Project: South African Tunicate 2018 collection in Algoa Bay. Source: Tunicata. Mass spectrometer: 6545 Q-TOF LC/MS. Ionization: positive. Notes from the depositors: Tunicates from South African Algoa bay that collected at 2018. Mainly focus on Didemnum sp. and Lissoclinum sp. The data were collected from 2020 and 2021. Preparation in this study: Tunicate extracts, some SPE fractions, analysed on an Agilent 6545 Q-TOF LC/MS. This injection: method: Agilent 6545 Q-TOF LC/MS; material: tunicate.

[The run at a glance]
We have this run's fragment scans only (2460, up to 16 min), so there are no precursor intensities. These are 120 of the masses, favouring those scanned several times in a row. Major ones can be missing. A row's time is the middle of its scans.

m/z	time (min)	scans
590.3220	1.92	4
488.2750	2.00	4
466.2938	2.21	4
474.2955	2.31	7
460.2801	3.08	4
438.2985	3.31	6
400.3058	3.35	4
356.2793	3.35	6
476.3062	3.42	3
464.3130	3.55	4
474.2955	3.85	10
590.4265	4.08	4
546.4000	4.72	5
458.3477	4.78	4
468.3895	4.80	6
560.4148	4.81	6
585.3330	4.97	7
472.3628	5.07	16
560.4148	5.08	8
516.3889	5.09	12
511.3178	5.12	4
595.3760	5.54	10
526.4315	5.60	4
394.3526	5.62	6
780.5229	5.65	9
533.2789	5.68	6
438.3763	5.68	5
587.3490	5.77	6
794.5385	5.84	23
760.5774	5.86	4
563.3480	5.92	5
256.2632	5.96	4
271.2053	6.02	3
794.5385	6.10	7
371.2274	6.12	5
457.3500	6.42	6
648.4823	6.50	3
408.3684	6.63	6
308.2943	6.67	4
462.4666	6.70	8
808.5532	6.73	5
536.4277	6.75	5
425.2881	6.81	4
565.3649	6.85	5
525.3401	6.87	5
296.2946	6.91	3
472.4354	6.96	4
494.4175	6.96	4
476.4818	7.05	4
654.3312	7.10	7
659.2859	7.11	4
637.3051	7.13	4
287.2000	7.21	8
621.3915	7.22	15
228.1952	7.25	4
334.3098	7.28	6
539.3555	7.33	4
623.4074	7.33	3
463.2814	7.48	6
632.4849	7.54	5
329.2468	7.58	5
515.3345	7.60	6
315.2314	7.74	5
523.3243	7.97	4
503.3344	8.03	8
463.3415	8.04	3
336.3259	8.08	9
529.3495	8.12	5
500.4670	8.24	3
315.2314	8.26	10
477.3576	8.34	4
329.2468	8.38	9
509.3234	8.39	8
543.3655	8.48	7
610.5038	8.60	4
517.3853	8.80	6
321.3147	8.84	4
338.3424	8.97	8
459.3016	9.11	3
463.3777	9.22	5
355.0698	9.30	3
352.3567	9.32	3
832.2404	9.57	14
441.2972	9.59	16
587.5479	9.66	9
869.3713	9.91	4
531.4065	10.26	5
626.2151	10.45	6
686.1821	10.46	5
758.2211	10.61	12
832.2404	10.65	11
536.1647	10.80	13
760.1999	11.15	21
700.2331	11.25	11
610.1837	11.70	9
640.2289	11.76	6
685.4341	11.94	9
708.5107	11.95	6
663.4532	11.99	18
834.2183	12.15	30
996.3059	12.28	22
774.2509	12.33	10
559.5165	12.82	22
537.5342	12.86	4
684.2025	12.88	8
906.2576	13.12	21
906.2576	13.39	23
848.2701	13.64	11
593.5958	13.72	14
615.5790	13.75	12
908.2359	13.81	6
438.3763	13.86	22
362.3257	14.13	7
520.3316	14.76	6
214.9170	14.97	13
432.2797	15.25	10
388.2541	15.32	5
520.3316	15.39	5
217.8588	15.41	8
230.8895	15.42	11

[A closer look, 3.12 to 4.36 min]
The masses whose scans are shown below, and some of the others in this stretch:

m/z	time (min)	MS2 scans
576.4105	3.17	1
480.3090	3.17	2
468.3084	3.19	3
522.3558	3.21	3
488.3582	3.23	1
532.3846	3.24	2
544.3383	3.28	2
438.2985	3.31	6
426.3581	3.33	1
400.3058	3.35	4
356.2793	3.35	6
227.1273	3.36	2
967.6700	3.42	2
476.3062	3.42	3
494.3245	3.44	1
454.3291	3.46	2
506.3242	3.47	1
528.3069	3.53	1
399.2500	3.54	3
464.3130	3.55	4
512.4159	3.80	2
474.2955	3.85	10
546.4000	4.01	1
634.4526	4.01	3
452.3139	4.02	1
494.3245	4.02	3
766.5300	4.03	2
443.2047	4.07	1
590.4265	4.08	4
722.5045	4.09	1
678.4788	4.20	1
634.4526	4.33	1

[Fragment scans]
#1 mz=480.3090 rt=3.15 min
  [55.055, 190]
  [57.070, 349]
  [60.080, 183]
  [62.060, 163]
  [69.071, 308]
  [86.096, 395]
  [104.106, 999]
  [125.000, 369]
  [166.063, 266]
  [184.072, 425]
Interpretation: LPC 15:1, C23H46NO7P, [M+H]+; lysophosphatidylcholine by its class-specific fragments.
Assigned peaks:
166.063 C5H13NO3P+
125.000 C2H6O4P+
86.096 C5H12N+
69.071 C5H9+
62.060 C2H8NO+
60.080 C3H10N+
57.070 C4H9+
55.055 C4H7+

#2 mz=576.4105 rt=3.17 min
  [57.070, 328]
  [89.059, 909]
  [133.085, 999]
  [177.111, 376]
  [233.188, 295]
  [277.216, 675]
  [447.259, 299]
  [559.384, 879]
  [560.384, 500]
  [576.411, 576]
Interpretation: C30H58NO9+; most likely C30H54O9 as [M+NH4]+. No structure assigned.
Possible structures for C30H54O9 [M+NH4]+ (probability):
Anapoe-X-114, CC(C)(C)CC(C)(C)c1ccc(OCCOCCOCCOCCOCCOCCOCCOCCO)cc1 (53%)
CCCCCCCCc1ccc(OCCOCCOCCOCCOCCOCCOCCOCCO)cc1 (11%)
not listed (36%)
Assigned peaks:
576.411 precursor
559.384 C30H55O9+
447.259 C22H39O9+
277.216 C18H29O2+
133.085 C6H13O3+
89.059 C4H9O2+
57.070 C4H9+

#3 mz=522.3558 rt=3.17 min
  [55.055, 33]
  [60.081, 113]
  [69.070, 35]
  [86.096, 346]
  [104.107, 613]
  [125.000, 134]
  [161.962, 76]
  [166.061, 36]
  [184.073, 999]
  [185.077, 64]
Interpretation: Fragments are those of a lysophosphatidylcholine. Mass fits LPC 18:1, C26H52NO7P, as [M+H]+. The chain is known only by its carbons and double bonds.
Assigned peaks:
184.073 C5H15NO4P+
125.000 C2H6O4P+
104.107 C5H14NO+
86.096 C5H12N+
60.081 C3H10N+

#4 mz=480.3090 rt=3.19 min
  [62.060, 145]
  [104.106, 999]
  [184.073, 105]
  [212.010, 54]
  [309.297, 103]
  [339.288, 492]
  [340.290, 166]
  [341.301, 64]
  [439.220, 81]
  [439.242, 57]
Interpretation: Composition C23H47NO7P+; not identified further. Class: Glycerophospholipids.
Assigned peaks:
339.288 C21H39O3+
184.073 C5H15NO4P+
104.106 C5H14NO+
62.060 C2H8NO+

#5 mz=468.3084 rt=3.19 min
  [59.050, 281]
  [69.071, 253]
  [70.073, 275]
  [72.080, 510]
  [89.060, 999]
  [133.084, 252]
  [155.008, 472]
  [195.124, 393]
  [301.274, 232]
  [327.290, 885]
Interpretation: Fragments are those of a lysophosphatidylethanolamine. Mass fits LPE 17:0, C22H46NO7P, as [M+H]+.
Assigned peaks:
327.290 C20H39O3+
301.274 C18H37O3+
89.060 C4H9O2+
72.080 C4H10N+
69.071 C5H9+
59.050 C3H7O+

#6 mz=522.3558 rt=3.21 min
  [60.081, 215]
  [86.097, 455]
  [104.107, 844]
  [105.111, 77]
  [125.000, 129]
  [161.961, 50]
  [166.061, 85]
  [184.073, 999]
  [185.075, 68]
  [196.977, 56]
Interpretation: [M+H]+ of LPC 18:1, C26H52NO7P (rule-based lipid annotation). Double-bond position and branching are not determined.
Assigned peaks:
184.073 C5H15NO4P+
125.000 C2H6O4P+
104.107 C5H14NO+
86.097 C5H12N+
60.081 C3H10N+

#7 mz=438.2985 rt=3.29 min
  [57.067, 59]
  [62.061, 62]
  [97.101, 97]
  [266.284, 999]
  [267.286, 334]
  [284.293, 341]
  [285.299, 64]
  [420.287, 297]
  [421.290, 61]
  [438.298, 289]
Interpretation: A weak lead: LPE O-16:1, C21H44NO6P, [M+H]+. A better scan would help confirm this.
Assigned peaks:
438.298 precursor
420.287 C21H43NO5P+
266.284 C18H36N+
97.101 C7H13+
62.061 C2H8NO+

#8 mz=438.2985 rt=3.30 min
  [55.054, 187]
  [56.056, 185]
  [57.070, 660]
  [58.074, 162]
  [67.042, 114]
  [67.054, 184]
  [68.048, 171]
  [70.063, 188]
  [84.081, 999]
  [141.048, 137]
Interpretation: A weak lead: LPE O-16:1, C21H44NO6P, [M+H]+. A better scan would help confirm this.
Assigned peaks:
84.081 C5H10N+
67.054 C5H7+
57.070 C4H9+
55.054 C4H7+

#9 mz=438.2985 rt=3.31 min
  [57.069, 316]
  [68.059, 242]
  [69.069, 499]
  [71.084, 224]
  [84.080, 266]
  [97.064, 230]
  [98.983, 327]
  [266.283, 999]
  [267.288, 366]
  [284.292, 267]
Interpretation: A weak lead: LPE O-16:1, C21H44NO6P, [M+H]+.
Assigned peaks:
266.283 C18H36N+
98.983 H4O4P+
97.064 C6H9O+
84.080 C5H10N+
69.069 C5H9+
57.069 C4H9+

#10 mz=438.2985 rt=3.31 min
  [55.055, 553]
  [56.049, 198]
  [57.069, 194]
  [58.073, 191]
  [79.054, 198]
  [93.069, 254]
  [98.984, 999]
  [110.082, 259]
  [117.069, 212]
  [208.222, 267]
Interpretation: Ion formula probably C21H45NO6P+.
Assigned peaks:
117.069 C9H9+
98.984 H4O4P+
79.054 C6H7+
57.069 C4H9+
56.049 C3H6N+
55.055 C4H7+

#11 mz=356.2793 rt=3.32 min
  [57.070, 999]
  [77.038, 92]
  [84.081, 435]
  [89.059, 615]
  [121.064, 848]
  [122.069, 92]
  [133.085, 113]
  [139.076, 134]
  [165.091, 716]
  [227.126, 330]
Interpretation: Composition C20H38NO4+; not identified further.
Assigned peaks:
165.091 C10H13O2+
139.076 C8H11O2+
121.064 C8H9O+
77.038 C6H5+
57.070 C4H9+

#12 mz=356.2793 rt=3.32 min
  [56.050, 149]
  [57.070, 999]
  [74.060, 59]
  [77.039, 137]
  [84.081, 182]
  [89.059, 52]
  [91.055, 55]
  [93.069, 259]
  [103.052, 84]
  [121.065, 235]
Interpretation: [M+NH4]+ of C20H34O4; best candidate, uncertain: CC(C)(C)CC(C)(C)c1ccc(OCCOCCOCCO)cc1.
Possible structures for C20H34O4 [M+NH4]+ (probability):
CC(C)(C)CC(C)(C)c1ccc(OCCOCCOCCO)cc1 (61%)
not listed (39%)
Assigned peaks:
121.065 C8H9O+
93.069 C7H9+
91.055 C7H7+
77.039 C6H5+
57.070 C4H9+

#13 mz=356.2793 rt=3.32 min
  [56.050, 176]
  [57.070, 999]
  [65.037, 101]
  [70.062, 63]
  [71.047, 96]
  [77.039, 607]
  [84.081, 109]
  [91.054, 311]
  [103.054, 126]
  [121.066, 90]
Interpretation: [M+NH4]+ of C20H34O4; best candidate, uncertain: CC(C)(C)CC(C)(C)c1ccc(OCCOCCOCCO)cc1.
Possible structures for C20H34O4 [M+NH4]+ (probability):
CC(C)(C)CC(C)(C)c1ccc(OCCOCCOCCO)cc1 (61%)
not listed (39%)
Assigned peaks:
121.066 C8H9O+
103.054 C8H7+
91.054 C7H7+
77.039 C6H5+
57.070 C4H9+

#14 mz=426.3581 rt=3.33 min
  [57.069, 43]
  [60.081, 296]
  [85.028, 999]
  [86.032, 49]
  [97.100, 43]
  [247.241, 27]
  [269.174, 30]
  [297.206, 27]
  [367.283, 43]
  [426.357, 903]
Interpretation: Composition C25H48NO4+; not identified further.
Assigned peaks:
426.357 precursor
367.283 C22H39O4+
97.100 C7H13+
85.028 C4H5O2+
60.081 C3H10N+
57.069 C4H9+

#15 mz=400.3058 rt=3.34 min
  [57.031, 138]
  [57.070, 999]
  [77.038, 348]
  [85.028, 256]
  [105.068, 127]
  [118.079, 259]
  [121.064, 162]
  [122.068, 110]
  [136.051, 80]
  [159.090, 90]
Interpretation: Ion formula probably C22H42NO5+.
Possible structures for C22H38O5 [M+NH4]+ (probability):
Triton X-45(n=4), CC(C)(C)CC(C)(C)c1ccc(OCCOCCOCCOCCO)cc1 (41%)
not listed (59%)
Assigned peaks:
121.064 C8H9O+
118.079 C9H10+•
85.028 C4H5O2+
77.038 C6H5+
57.070 C4H9+

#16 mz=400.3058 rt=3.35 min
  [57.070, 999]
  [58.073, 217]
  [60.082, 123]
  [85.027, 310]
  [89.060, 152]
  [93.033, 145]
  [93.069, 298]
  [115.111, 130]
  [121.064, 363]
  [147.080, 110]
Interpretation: Composition C22H42NO5+; not identified further.
Assigned peaks:
147.080 C10H11O+
121.064 C8H9O+
115.111 C7H15O+
93.069 C7H9+
93.033 C6H5O+
57.070 C4H9+

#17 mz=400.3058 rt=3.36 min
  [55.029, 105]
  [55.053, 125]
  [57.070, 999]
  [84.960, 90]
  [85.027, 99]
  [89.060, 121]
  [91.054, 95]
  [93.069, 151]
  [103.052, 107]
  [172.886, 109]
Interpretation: Composition C22H42NO5+; not identified further.
Assigned peaks:
93.069 C7H9+
91.054 C7H7+
57.070 C4H9+
55.053 C4H7+

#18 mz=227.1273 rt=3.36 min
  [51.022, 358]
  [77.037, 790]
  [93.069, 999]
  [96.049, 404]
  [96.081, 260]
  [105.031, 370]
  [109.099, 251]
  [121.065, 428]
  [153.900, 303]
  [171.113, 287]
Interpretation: Ion formula probably C12H19O4+.

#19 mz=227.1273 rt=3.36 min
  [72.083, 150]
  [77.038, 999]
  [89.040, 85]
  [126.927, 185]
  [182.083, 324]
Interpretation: Ion formula probably C12H19O4+.
Assigned peaks:
77.038 C6H5+

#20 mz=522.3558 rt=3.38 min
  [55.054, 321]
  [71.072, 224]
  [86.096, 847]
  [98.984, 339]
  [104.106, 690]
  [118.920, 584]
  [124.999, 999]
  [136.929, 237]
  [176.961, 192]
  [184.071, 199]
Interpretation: Composition C26H53NO7P+; not identified further.

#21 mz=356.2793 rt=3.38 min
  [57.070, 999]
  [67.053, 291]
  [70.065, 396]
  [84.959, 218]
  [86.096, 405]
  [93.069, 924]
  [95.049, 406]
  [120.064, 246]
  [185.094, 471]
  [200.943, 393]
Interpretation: Composition C20H38NO4+; not identified further.
Assigned peaks:
95.049 C6H7O+
93.069 C7H9+
86.096 C5H12N+
70.065 C4H8N+
67.053 C5H7+
57.070 C4H9+

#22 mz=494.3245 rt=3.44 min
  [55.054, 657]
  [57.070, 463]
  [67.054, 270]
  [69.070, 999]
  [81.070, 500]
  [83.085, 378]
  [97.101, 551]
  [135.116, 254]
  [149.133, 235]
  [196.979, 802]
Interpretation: Ion formula probably C24H49NO7P+.
Assigned peaks:
149.133 C11H17+
135.116 C10H15+
97.101 C7H13+
83.085 C6H11+
81.070 C6H9+
69.070 C5H9+
67.054 C5H7+
57.070 C4H9+
55.054 C4H7+

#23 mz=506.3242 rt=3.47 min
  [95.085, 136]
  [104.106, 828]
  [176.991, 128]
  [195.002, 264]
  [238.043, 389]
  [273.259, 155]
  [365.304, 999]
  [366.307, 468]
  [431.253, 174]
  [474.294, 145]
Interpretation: [M+H]+ of LPE 20:2, C25H48NO7P (rule-based lipid annotation).
Assigned peaks:
431.253 C22H40O6P+
365.304 C23H41O3+
273.259 C20H33+
95.085 C7H11+

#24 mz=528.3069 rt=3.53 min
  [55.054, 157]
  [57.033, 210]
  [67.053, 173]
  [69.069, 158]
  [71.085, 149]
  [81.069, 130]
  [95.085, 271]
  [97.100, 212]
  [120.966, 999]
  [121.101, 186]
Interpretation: Comes out with scan 23, and together they fit one molecule, C25H48NO7P, as [M+H]+ there and [M+Na]+ here. The ion is then C25H48NNaO7P+.
Assigned peaks:
121.101 C9H13+
97.100 C7H13+
95.085 C7H11+
81.069 C6H9+
71.085 C5H11+
69.069 C5H9+
67.053 C5H7+
57.033 C3H5O+
55.054 C4H7+

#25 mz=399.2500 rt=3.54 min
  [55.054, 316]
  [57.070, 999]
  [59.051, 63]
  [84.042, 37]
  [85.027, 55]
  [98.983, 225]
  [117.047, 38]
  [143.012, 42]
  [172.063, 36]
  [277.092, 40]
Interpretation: [M+H]+, C18H39O7P, CCCCOCCOP(=O)(OCCOCCCC)OCCOCCCC, Tri(butoxyethyl)phosphate [level 2].
Assigned peaks:
57.070 C4H9+ from *CCCC
55.054 C4H7+

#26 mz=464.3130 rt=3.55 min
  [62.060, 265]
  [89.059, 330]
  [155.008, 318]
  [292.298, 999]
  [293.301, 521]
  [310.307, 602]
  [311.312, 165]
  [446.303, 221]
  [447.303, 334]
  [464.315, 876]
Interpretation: A weak lead: LPE O-18:2, C23H46NO6P, [M+H]+.

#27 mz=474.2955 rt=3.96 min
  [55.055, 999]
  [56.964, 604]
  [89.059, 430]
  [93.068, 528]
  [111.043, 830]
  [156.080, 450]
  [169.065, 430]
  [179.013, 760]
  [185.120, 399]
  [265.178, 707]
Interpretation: Composition C22H46NNaO6P+; not identified further. A better scan would help confirm this.
Assigned peaks:
265.178 C14H26NaO3+
185.120 C13H15N+•
169.065 C12H9O+
156.080 C11H10N+
111.043 C6H7O2+
55.055 C4H7+

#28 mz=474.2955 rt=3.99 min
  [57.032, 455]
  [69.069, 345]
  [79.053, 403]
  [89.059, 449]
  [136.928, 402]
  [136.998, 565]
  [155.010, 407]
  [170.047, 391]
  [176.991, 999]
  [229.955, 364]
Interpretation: Ion formula probably C22H46NNaO6P+. A better scan would help confirm this.

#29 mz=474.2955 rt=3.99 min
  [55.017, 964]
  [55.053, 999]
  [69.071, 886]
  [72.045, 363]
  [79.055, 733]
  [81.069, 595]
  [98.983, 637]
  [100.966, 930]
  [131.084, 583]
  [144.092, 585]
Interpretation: Composition C22H46NNaO6P+; not identified further. A better scan would help confirm this.
Assigned peaks:
144.092 C11H12+•
81.069 C6H9+
79.055 C6H7+
72.045 C3H6NO+
55.053 C4H7+
55.017 C3H3O+

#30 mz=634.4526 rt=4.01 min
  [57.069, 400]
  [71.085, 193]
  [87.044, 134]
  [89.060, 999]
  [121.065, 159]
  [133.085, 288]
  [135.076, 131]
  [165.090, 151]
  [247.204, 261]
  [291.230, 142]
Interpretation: C33H60O10, [M+NH4]+: Nonoxynol-9 or an isomer (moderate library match). CCCCCCCCCc1ccc(OCCOCCOCCOCCOCCOCCOCCOCCOCCO)cc1.
Assigned peaks:
247.204 C17H27O+
133.085 C6H13O3+
121.065 C8H9O+
89.060 C4H9O2+
87.044 C4H7O2+
71.085 C5H11+
57.069 C4H9+

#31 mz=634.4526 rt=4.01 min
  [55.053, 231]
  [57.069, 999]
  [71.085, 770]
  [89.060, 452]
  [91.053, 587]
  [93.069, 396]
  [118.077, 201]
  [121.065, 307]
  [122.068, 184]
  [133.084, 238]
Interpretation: [M+NH4]+ of C33H60O10; a weak lead is Nonoxynol-9, CCCCCCCCCc1ccc(OCCOCCOCCOCCOCCOCCOCCOCCOCCO)cc1 or something close to it.
Possible structures for C33H60O10 [M+NH4]+ (probability):
Nonoxynol-9, CCCCCCCCCc1ccc(OCCOCCOCCOCCOCCOCCOCCOCCOCCO)cc1 (34%)
not listed (66%)
Assigned peaks:
121.065 C8H9O+
93.069 C7H9+
91.053 C7H7+
89.060 C4H9O2+
71.085 C5H11+
57.069 C4H9+
55.053 C4H7+

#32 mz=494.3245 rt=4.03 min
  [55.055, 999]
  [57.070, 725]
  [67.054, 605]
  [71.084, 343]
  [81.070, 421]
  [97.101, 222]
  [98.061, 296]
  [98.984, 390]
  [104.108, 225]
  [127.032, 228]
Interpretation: Ion formula probably C24H49NO7P+.
Assigned peaks:
104.108 C5H14NO+
98.984 H4O4P+
97.101 C7H13+
81.070 C6H9+
67.054 C5H7+
57.070 C4H9+
55.055 C4H7+

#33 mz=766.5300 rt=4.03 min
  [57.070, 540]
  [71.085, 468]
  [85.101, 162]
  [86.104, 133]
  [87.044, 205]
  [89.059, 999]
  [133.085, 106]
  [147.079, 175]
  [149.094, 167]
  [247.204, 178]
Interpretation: Ion formula probably C39H76NO13+.
Possible structures for C39H72O13 [M+NH4]+ (probability):
CCCCCCCCCc1ccc(OCCOCCOCCOCCOCCOCCOCCOCCOCCOCCOCCOCCO)cc1 (29%)
not listed (71%)
Assigned peaks:
247.204 C17H27O+
89.059 C4H9O2+
87.044 C4H7O2+
85.101 C6H13+
71.085 C5H11+
57.070 C4H9+

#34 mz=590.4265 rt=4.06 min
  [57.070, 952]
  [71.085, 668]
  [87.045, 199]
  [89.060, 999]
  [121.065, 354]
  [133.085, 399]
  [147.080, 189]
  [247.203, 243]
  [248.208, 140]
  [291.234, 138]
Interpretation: C31H60NO9+; most likely C31H56O9 as [M+NH4]+. No structure assigned.
Possible structures for C31H56O9 [M+NH4]+ (probability):
CCCCCCCCCc1ccc(OCCOCCOCCOCCOCCOCCOCCOCCO)cc1 (48%)
CCCCCCCCCc1ccccc1OCCOCCOCCOCCOCCOCCOCCOCCO (4%)
CC(C)CCCCCCc1cccc(OCCOCCOCCOCCOCCOCCOCCOCCO)c1 (3%)
not listed (45%)
Assigned peaks:
147.080 C10H11O+
121.065 C8H9O+
87.045 C4H7O2+
71.085 C5H11+
57.070 C4H9+

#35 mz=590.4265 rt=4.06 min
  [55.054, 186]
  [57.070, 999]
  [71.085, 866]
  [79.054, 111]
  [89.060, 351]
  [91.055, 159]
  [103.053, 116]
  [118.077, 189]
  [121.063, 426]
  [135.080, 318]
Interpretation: [M+NH4]+ of C31H56O9; best candidate, uncertain: CCCCCCCCCc1ccc(OCCOCCOCCOCCOCCOCCOCCOCCO)cc1. A better scan would help confirm this.
Possible structures for C31H56O9 [M+NH4]+ (probability):
CCCCCCCCCc1ccc(OCCOCCOCCOCCOCCOCCOCCOCCO)cc1 (64%)
not listed (36%)
Assigned peaks:
135.080 C9H11O+
118.077 C9H10+•
103.053 C8H7+
91.055 C7H7+
79.054 C6H7+
71.085 C5H11+
57.070 C4H9+
55.054 C4H7+

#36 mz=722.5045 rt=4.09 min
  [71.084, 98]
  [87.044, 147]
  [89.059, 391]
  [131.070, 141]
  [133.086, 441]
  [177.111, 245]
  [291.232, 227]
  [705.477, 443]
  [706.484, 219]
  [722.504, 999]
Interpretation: Composition C37H72NO12+; not identified further.
Assigned peaks:
722.504 precursor
705.477 C37H69O12+
291.232 C19H31O2+
133.086 C6H13O3+
131.070 C6H11O3+
89.059 C4H9O2+
87.044 C4H7O2+

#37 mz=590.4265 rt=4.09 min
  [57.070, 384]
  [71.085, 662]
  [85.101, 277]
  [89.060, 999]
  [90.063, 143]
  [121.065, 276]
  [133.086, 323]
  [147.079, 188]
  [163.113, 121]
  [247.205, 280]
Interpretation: [M+NH4]+ of C31H56O9; a weak lead is CCCCCCCCCc1ccc(OCCOCCOCCOCCOCCOCCOCCOCCO)cc1 or something close to it.
Possible structures for C31H56O9 [M+NH4]+ (probability):
CCCCCCCCCc1ccc(OCCOCCOCCOCCOCCOCCOCCOCCO)cc1 (42%)
CCCCCCC(C)(C)c1ccc(OCCOCCOCCOCCOCCOCCOCCOCCO)cc1 (7%)
CCC(C)CCC(CC)c1ccc(OCCOCCOCCOCCOCCOCCOCCOCCO)cc1 (3%)
not listed (48%)
Assigned peaks:
247.205 C17H27O+
121.065 C8H9O+
85.101 C6H13+
71.085 C5H11+
57.070 C4H9+

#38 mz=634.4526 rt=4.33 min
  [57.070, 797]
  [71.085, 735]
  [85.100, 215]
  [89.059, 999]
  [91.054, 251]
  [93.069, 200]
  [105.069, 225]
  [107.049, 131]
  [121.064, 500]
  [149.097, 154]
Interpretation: Likely Nonoxynol-9, CCCCCCCCCc1ccc(OCCOCCOCCOCCOCCOCCOCCOCCOCCO)cc1 (C33H60O10, [M+NH4]+).
Possible structures for C33H60O10 [M+NH4]+ (probability):
Nonoxynol-9, CCCCCCCCCc1ccc(OCCOCCOCCOCCOCCOCCOCCOCCOCCO)cc1 (77%)
CCCCCCCCCc1ccccc1OCCOCCOCCOCCOCCOCCOCCOCCOCCO (6%)
CCC(C)CC(C)(CC)c1ccc(OCCOCCOCCOCCOCCOCCOCCOCCOCCO)cc1 (3%)
not listed (14%)
Assigned peaks:
149.097 C10H13O+
121.064 C8H9O+
107.049 C7H7O+ hydroxybenzyl
93.069 C7H9+
91.054 C7H7+ benzyl/tropylium
89.059 C4H9O2+ from *CCOCCO
85.100 C6H13+ from *CCCCCC
71.085 C5H11+ from *CCCCC
57.070 C4H9+ from *CCCC

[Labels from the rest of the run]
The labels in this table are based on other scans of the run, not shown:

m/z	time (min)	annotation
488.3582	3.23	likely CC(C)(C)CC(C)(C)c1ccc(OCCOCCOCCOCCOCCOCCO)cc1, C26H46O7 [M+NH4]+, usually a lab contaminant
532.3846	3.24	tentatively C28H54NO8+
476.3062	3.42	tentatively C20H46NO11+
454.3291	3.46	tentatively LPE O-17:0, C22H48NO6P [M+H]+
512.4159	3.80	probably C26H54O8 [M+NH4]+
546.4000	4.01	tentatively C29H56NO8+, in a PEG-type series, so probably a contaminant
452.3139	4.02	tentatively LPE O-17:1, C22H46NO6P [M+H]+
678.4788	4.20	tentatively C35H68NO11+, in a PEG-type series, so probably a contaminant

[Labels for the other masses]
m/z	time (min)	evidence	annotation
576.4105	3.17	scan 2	probably C30H54O9 [M+NH4]+
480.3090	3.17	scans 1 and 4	LPC 15:1, C23H46NO7P [M+H]+
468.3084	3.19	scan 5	LPE 17:0, C22H46NO7P [M+H]+
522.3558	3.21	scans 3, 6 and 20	LPC 18:1, C26H52NO7P [M+H]+
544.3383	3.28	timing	probably [M+Na]+ of the molecule that gives 522.3558 (LPC 18:1)
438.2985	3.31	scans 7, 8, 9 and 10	tentatively LPE O-16:1, C21H44NO6P [M+H]+
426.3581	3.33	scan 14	C25H48NO4+
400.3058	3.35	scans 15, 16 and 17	tentatively C22H42NO5+
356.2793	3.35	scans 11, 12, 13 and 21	tentatively CC(C)(C)CC(C)(C)c1ccc(OCCOCCOCCO)cc1, C20H34O4 [M+NH4]+, usually a lab contaminant
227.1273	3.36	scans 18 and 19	tentatively C12H19O4+
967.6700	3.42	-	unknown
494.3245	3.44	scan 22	tentatively C24H49NO7P+
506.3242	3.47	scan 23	LPE 20:2, C25H48NO7P [M+H]+
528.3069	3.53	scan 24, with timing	probably [M+Na]+ of the molecule that gives 506.3242 (LPE 20:2)
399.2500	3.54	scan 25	putatively Tri(butoxyethyl)phosphate, C18H39O7P [M+H]+, usually a lab contaminant
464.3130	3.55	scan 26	tentatively LPE O-18:2, C23H46NO6P [M+H]+
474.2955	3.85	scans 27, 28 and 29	probably C22H46NNaO6P+
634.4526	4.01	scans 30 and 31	tentatively Nonoxynol-9 or an isomer, C33H60O10 [M+NH4]+, usually a lab contaminant
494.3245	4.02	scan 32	tentatively C24H49NO7P+
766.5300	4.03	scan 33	tentatively C39H76NO13+, in a PEG-type series, so probably a contaminant
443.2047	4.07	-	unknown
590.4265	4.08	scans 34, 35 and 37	tentatively CCCCCCCCCc1ccc(OCCOCCOCCOCCOCCOCCOCCOCCO)cc1, C31H56O9 [M+NH4]+, usually a lab contaminant
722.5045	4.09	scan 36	C37H72NO12+, in a PEG-type series, so probably a contaminant
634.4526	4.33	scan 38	likely Nonoxynol-9, C33H60O10 [M+NH4]+, usually a lab contaminant

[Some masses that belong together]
- At 3.21 min, 2 masses probably come from one molecule, LPC 18:1 (C26H52NO7P): 522.3558 [M+H]+ and 544.3383 [M+Na]+.
- At 3.47 min, 2 masses probably come from one molecule, LPE 20:2 (C25H48NO7P): 506.3242 [M+H]+ and 528.3069 [M+Na]+.